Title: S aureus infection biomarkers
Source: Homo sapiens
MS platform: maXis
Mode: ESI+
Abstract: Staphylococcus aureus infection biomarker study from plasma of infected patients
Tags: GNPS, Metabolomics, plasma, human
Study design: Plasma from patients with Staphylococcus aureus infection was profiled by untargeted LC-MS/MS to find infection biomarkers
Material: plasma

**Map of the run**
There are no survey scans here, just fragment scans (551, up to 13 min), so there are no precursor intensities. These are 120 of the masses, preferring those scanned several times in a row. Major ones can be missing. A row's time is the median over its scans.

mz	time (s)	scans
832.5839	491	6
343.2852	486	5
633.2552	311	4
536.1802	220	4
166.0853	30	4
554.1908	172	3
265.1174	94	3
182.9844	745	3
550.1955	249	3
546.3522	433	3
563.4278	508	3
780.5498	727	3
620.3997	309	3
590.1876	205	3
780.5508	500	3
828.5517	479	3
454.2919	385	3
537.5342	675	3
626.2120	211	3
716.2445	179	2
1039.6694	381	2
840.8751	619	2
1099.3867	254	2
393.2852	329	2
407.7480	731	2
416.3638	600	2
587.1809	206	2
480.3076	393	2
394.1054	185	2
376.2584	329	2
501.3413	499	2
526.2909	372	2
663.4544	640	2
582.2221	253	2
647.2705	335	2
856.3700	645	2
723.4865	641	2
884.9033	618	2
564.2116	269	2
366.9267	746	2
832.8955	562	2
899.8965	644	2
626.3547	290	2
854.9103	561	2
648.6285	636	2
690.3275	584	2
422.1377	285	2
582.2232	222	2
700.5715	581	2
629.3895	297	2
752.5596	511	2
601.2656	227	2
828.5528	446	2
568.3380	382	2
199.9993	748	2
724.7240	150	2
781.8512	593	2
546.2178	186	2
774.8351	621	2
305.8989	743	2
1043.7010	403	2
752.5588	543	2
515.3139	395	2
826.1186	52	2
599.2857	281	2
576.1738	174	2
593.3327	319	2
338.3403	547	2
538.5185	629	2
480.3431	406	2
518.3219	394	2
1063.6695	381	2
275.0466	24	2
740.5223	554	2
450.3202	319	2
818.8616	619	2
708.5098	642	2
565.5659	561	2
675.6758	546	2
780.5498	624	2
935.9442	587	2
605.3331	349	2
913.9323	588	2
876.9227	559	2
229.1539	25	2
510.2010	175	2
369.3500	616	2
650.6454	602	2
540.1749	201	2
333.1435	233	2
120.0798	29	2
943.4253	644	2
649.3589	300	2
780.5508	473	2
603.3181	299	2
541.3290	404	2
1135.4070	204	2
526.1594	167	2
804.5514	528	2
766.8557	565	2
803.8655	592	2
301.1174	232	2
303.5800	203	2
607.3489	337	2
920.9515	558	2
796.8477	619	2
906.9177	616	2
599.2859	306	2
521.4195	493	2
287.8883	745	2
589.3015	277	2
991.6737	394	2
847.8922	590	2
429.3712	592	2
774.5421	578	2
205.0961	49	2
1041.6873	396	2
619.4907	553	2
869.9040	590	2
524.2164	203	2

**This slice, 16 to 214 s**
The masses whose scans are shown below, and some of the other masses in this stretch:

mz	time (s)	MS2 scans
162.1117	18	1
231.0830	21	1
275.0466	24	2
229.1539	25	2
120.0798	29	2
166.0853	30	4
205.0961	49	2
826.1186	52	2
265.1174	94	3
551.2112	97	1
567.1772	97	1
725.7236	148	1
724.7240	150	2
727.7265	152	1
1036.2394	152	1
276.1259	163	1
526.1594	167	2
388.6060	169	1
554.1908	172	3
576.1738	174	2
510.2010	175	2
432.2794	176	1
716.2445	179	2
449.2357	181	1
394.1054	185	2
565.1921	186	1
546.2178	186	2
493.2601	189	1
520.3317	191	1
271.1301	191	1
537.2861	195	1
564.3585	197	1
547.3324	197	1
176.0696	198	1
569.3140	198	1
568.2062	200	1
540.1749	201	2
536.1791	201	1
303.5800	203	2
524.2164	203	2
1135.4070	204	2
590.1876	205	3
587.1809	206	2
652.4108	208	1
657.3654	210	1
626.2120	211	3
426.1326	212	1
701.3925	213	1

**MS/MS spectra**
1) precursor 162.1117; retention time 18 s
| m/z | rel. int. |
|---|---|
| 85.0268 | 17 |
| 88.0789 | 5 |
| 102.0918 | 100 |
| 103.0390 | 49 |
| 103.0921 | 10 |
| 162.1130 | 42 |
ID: Ion formula C7H16NO3+; adduct and structure open. This scan alone may not settle the call.

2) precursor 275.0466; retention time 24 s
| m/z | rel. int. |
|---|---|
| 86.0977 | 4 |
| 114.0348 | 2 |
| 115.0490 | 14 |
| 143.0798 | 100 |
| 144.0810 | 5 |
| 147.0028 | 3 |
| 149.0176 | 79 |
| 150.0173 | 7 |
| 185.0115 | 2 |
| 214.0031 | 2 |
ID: Small ions: 115.0490 C4H7N2O2+.

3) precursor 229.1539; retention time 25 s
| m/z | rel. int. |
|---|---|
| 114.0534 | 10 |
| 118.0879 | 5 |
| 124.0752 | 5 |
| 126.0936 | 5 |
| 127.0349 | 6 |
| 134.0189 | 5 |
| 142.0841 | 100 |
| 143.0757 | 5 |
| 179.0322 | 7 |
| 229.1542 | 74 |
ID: Ion formula C11H21N2O3+; adduct and structure open. This scan alone may not settle the call. Some main peaks are unassigned, so the spectrum may be mixed.

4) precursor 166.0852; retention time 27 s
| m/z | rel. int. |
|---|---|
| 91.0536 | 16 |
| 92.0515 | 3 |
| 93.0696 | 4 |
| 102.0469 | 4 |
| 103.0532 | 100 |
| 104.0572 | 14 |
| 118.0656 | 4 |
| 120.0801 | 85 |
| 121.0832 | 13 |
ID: Tentatively Phenylalanine, NC(Cc1ccccc1)C(=O)O (C9H11NO2, [M+H]+).
Possible structures for C9H11NO2 [M+H]+ (probability):
- Phenylalanine, NC(Cc1ccccc1)C(=O)O: 67%
- something else: 33%
Annotated peaks:
- m/z 91.0536 C7H7+ (loss of C2H5NO2)
- m/z 103.0532 C8H7+ (loss of CH5NO2)
- m/z 120.0801 C8H10N+ (loss of CH2O2)

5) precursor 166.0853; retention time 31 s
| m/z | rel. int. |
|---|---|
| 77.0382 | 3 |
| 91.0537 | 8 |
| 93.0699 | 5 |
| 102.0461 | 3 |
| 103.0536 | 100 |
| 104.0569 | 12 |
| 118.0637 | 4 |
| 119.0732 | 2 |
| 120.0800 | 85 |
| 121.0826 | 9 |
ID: Tentatively Phenylalanine, NC(Cc1ccccc1)C(=O)O (C9H11NO2, [M+H]+).
Possible structures for C9H11NO2 [M+H]+ (probability):
- Phenylalanine, NC(Cc1ccccc1)C(=O)O: 67%
- something else: 33%
Annotated peaks:
- m/z 91.0537 C7H7+ (loss of C2H5NO2)
- m/z 93.0699 C7H9+ (loss of C2H3NO2)
- m/z 103.0536 C8H7+ (loss of CH5NO2)
- m/z 120.0800 C8H10N+ (loss of CH2O2)

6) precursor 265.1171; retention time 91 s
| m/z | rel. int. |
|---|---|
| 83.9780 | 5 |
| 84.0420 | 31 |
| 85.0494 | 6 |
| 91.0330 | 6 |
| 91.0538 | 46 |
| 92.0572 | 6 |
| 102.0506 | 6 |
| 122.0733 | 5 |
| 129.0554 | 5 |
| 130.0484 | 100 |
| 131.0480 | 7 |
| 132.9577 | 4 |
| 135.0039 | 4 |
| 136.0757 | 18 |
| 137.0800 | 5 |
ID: Tentatively Phenylacetylglutamine, NC(=O)CCC(NC(=O)Cc1ccccc1)C(=O)O or a related isomer (C13H16N2O4, [M+H]+). This scan alone may not settle the call.
Possible structures for C13H16N2O4 [M+H]+ (probability):
- Phenylacetylglutamine, NC(=O)CCC(NC(=O)Cc1ccccc1)C(=O)O: 19%
- something else: 81%
Annotated peaks:
- m/z 91.0538 C7H7+
- m/z 130.0484 C5H8NO3+
- m/z 131.0480 C9H7O+
- m/z 136.0757 C8H10NO+

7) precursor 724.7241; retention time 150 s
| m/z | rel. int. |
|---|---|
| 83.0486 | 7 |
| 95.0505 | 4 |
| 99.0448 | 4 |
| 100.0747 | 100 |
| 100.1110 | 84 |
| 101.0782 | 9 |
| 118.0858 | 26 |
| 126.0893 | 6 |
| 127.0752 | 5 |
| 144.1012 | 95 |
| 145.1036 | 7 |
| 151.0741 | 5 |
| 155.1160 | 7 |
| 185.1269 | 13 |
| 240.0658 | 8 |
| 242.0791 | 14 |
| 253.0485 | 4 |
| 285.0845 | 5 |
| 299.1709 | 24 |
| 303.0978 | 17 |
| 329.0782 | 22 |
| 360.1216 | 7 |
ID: Small ions: 144.1012 C7H14NO2+, 127.0752 C7H11O2+, 118.0858 C5H12NO2+, 100.1110 C6H14N+.

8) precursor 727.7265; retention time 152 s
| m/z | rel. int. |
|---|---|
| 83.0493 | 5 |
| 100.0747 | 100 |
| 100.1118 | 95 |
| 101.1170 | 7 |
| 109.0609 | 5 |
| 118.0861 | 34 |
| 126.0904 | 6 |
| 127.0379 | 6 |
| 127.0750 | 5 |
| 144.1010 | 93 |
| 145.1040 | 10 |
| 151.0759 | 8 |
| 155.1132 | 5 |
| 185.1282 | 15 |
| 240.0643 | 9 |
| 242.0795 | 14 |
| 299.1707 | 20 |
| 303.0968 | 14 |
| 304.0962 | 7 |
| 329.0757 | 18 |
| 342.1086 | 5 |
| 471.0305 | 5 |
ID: Ranked ion formulas (unconfirmed): C45H95N2O4+ 0.18. Small ions: 144.1010 C7H14NO2+, 118.0861 C5H12NO2+, 100.1118 C6H14N+, 83.0493 C5H7O+.

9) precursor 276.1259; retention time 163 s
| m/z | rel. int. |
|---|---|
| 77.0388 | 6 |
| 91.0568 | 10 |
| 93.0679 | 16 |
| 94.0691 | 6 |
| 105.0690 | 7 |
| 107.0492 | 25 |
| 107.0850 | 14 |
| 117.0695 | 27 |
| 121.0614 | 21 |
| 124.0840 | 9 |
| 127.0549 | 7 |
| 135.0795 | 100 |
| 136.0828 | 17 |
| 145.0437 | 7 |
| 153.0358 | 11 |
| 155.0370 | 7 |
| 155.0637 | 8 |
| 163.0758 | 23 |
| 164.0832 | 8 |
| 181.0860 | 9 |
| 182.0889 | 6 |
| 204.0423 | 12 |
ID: Small ions: 117.0695 C9H9+, 107.0850 C8H11+, 105.0690 C8H9+, 77.0388 C6H5+.

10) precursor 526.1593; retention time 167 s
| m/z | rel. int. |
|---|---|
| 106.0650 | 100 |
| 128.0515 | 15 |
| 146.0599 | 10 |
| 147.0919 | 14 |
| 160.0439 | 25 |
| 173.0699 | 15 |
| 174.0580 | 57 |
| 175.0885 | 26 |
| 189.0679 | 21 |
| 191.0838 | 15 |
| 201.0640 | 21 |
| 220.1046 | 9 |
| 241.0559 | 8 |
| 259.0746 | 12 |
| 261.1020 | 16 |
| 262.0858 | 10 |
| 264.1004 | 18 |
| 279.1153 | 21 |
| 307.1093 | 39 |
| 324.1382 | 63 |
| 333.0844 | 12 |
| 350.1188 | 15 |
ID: Small ions: 106.0650 C7H8N+.

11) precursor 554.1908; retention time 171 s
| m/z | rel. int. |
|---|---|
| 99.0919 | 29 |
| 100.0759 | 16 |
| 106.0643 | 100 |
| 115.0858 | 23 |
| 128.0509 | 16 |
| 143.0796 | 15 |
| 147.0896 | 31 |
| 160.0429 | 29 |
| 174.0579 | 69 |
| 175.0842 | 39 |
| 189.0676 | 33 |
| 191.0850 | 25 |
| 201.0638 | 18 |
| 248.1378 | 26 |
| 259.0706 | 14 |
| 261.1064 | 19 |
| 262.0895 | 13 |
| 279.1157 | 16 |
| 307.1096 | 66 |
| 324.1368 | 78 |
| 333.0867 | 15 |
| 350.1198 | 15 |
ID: Small ions: 143.0796 C6H11N2O2+, 115.0858 C5H11N2O+, 106.0643 C7H8N+, 100.0759 C5H10NO+, 99.0919 C5H11N2+.

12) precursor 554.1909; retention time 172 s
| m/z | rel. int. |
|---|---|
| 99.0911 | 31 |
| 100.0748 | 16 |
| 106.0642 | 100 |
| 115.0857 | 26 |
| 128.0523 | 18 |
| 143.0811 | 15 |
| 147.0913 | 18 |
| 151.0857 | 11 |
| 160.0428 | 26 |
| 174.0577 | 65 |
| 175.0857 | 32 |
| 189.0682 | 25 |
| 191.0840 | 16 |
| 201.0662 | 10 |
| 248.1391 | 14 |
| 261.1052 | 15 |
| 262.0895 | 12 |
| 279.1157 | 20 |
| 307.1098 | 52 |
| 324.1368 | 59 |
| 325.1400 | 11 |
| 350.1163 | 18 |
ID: Small ions: 151.0857 C8H11N2O+, 115.0857 C5H11N2O+, 106.0642 C7H8N+, 99.0911 C5H11N2+.

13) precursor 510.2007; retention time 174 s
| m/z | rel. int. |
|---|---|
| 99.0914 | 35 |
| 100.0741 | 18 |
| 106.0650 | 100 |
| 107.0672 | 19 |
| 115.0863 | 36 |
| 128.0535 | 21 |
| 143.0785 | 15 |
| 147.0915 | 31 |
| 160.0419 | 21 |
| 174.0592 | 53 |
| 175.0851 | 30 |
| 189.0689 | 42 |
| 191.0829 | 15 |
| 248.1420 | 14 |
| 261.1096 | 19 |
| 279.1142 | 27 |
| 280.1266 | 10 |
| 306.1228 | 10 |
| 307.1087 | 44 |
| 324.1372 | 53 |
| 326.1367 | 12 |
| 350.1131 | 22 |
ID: Probably not a sample metabolite as such: calcium adduct ion, CaC18H38N4O8S+.

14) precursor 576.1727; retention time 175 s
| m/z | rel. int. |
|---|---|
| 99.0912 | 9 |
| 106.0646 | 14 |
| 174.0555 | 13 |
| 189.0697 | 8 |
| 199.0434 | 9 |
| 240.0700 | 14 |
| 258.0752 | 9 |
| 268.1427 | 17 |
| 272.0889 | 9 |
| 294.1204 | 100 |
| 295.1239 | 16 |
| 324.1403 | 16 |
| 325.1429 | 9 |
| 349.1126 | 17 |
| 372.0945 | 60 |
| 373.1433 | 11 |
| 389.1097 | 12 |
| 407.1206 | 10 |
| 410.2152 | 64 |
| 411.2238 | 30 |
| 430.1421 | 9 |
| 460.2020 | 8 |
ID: Small ions: 106.0646 C7H8N+, 99.0912 C5H11N2+.

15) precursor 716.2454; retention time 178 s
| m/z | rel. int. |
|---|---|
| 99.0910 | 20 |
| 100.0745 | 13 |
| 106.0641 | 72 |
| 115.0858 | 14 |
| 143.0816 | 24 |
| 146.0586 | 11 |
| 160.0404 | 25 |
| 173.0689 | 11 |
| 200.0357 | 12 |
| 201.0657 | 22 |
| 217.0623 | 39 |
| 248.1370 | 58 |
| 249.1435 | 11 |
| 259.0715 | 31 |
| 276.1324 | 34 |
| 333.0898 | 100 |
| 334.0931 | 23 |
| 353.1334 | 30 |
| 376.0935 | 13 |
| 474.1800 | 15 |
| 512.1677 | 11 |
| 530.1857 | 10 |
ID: Small ions: 115.0858 C5H11N2O+, 106.0641 C7H8N+, 99.0910 C5H11N2+.

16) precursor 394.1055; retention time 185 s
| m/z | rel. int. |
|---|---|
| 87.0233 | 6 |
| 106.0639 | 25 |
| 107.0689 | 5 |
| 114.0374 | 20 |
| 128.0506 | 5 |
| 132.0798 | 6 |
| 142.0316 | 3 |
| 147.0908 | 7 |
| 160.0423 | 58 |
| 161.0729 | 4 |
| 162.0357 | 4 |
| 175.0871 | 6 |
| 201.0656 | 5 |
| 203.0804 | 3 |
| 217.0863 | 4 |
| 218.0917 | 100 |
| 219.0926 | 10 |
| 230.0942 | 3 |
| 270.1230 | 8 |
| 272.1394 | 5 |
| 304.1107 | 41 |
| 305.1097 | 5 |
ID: Likely formula C17H19N3O6S ([M+H]+, ion C17H20N3O6S+).
Annotated peaks:
- m/z 106.0639 C7H8N+
- m/z 114.0374 C5H8NS+
- m/z 132.0798 C9H10N+
- m/z 147.0908 C9H11N2+
- m/z 160.0423 C6H10NO2S+
- m/z 161.0729 C6H13N2OS+
- m/z 218.0917 C11H12N3O2+
- m/z 270.1230 C15H16N3O2+
- m/z 304.1107 C15H18N3O2S+ (loss of C2H2O4)
- m/z 305.1097 C15H17N2O5+ (loss of C2H3NOS)

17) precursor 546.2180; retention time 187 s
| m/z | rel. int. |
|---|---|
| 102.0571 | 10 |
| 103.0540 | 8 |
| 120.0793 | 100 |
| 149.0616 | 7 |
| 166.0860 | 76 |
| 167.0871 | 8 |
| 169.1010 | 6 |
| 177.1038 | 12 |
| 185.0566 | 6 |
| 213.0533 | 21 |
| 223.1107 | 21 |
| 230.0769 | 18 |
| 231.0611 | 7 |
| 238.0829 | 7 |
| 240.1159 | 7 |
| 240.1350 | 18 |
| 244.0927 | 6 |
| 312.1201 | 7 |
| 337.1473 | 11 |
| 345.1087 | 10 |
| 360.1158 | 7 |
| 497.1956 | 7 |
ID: Small ions: 169.1010 C13H13+, 166.0860 C9H12NO2+, 120.0793 C8H10N+, 103.0540 C8H7+. Often a marker: 120.0793 (phenylalanine immonium); isomers are possible.

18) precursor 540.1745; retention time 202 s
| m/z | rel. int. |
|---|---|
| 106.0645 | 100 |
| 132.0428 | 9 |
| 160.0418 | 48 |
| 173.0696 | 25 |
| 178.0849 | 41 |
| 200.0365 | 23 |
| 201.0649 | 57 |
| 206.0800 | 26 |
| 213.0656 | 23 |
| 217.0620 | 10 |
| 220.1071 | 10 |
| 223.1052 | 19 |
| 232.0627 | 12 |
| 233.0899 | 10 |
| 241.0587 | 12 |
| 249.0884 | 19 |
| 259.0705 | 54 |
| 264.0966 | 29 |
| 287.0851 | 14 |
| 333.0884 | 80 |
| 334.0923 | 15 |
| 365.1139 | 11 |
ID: Ranked ion formulas (unconfirmed): C30H26N3O7+ 0.09. Small ions: 106.0645 C7H8N+.

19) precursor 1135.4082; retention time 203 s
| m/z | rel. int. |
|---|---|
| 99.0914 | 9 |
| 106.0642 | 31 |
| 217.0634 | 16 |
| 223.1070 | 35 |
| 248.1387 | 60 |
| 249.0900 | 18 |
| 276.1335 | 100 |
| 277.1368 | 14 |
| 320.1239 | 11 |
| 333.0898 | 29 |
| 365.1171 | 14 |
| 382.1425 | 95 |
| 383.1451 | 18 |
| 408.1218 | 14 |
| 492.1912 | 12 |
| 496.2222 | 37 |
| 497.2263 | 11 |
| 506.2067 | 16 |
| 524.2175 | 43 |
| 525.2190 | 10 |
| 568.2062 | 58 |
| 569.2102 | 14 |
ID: Tentative composition C48H67N10O18S2+.
Annotated peaks:
- m/z 99.0914 C5H11N2+
- m/z 106.0642 C7H8N+

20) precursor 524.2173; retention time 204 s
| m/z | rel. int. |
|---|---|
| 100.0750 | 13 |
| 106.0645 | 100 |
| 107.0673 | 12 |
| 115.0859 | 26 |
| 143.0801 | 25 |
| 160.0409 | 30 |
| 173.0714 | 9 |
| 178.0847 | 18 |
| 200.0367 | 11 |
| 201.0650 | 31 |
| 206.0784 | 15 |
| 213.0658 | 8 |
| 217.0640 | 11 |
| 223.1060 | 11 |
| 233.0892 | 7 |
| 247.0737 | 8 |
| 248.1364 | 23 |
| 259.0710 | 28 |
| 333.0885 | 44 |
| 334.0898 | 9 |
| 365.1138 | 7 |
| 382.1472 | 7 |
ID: Tentative composition C23H34N5O7S+.
Annotated peaks:
- m/z 100.0750 C5H10NO+
- m/z 106.0645 C7H8N+
- m/z 115.0859 C5H11N2O+
- m/z 143.0801 C6H11N2O2+
- m/z 160.0409 C6H10NO2S+
- m/z 178.0847 C10H12NO2+
- m/z 200.0367 C8H10NO3S+
- m/z 201.0650 C11H9N2O2+
- m/z 206.0784 C9H10N4O2+•
- m/z 217.0640 C16H9O+
- m/z 223.1060 C11H15N2O3+
- m/z 248.1364 C13H18N3O2+
- m/z 333.0885 C16H17N2O4S+
- m/z 365.1138 C17H21N2O5S+

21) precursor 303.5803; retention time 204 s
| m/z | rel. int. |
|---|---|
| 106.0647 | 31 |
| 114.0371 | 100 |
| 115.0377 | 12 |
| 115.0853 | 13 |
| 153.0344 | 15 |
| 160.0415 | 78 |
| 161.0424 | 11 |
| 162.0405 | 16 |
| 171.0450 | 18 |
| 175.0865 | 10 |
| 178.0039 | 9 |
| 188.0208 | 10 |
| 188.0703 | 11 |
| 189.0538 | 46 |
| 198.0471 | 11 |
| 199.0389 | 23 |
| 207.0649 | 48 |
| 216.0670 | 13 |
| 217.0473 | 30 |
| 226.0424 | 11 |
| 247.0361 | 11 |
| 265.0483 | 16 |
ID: No annotation.

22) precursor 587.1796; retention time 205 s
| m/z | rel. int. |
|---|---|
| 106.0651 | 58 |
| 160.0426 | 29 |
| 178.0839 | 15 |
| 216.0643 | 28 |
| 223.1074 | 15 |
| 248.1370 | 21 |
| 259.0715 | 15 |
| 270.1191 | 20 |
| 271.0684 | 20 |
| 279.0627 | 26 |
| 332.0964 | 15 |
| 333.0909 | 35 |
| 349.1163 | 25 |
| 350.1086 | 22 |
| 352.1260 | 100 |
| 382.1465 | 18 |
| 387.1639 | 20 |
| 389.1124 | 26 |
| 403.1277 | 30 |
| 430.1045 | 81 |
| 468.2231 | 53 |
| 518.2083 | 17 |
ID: Small ions: 106.0651 C7H8N+.

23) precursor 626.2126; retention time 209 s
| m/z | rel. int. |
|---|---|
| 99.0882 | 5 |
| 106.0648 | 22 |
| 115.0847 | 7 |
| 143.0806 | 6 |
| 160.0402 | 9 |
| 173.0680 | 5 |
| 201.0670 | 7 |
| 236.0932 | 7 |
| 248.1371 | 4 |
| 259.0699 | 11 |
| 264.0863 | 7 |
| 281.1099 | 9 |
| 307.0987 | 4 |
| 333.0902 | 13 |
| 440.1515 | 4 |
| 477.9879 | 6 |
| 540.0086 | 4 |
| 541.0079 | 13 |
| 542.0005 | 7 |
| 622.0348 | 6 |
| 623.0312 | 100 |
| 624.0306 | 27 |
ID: Small ions: 143.0806 C6H11N2O2+, 106.0648 C7H8N+.

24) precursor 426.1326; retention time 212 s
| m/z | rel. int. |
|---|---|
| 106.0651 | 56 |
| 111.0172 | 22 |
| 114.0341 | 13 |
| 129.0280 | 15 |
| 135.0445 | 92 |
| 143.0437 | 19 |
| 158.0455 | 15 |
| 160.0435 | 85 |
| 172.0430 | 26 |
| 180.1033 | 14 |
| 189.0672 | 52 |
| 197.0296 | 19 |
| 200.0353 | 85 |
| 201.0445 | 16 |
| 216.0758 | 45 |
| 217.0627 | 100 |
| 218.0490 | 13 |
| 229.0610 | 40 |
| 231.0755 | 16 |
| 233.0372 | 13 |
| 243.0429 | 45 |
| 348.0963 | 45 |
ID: Likely formula C18H23N3O7S ([M+H]+, ion C18H24N3O7S+). Class: Carboxylic acids and derivatives.
Annotated peaks:
- m/z 106.0651 C7H8N+
- m/z 111.0172 C4H3N2O2+
- m/z 129.0280 C4H5N2O3+
- m/z 143.0437 C5H7N2O3+
- m/z 158.0455 C9H6N2O+•
- m/z 172.0430 C3H10NO7+
- m/z 180.1033 C7H18NO2S+
- m/z 189.0672 C7H13N2O2S+
- m/z 197.0296 C8H7NO5+•
- m/z 201.0445 C8H11NO3S+•
- m/z 216.0758 C11H10N3O2+
- m/z 218.0490 C11H10N2OS+•
- m/z 231.0755 C12H11N2O3+
- m/z 233.0372 C11H9N2O2S+
- m/z 348.0963 C13H20N2O7S+•

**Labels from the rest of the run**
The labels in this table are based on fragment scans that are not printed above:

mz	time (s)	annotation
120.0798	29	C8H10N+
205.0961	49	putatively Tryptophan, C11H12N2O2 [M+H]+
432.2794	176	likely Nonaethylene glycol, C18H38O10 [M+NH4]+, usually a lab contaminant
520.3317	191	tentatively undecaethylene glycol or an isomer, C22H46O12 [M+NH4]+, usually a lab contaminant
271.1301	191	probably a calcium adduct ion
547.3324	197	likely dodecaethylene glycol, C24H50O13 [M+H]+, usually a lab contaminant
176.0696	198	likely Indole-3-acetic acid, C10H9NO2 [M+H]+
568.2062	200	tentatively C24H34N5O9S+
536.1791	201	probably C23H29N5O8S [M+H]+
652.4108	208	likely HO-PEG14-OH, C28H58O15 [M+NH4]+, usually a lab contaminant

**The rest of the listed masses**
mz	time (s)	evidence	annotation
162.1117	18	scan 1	probably C7H16NO3+
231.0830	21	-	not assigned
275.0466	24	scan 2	not assigned
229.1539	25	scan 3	probably C11H21N2O3+ (the spectrum may be mixed)
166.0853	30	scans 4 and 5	tentatively Phenylalanine, C9H11NO2 [M+H]+
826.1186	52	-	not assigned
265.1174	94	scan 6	tentatively Phenylacetylglutamine or an isomer, C13H16N2O4 [M+H]+
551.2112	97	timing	probably [2M+Na]+ of the molecule that gives 265.1174 (tentatively Phenylacetylglutamine or an isomer)
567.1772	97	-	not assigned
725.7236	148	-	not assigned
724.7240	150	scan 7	not assigned
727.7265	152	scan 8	not assigned
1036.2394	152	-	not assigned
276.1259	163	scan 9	not assigned
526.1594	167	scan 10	not assigned
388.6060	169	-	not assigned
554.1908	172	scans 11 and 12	not assigned
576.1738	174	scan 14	not assigned
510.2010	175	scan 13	probably a calcium adduct ion
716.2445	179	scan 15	not assigned
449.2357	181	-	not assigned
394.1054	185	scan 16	probably C17H19N3O6S [M+H]+
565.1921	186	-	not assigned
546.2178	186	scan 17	not assigned
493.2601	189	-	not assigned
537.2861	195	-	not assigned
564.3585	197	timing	probably [M+NH4]+ of the molecule that gives 547.3324 (likely dodecaethylene glycol), usually a lab contaminant
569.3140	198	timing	probably [M+Na]+ of the molecule that gives 547.3324 (likely dodecaethylene glycol), usually a lab contaminant
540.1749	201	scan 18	not assigned
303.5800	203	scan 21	not assigned
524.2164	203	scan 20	tentatively C23H34N5O7S+
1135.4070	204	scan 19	tentatively C48H67N10O18S2+
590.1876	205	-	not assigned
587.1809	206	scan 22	not assigned
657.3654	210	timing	probably [M+Na]+ of the molecule that gives 652.4108 (likely HO-PEG14-OH), usually a lab contaminant
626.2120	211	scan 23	not assigned
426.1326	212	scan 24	probably C18H23N3O7S [M+H]+
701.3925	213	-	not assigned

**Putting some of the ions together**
- At 94 s, 2 masses probably come from one molecule, tentatively Phenylacetylglutamine or an isomer (C13H16N2O4): 265.1174 [M+H]+ and 551.2112 [2M+Na]+.
- At 197 s, 3 masses probably come from one molecule, likely dodecaethylene glycol (C24H50O13), usually a lab contaminant: 547.3324 [M+H]+, 569.3140 [M+Na]+ and 564.3585 [M+NH4]+.
- At 208 s, 2 masses probably come from one molecule, likely HO-PEG14-OH (C28H58O15), usually a lab contaminant: 652.4108 [M+NH4]+ and 657.3654 [M+Na]+.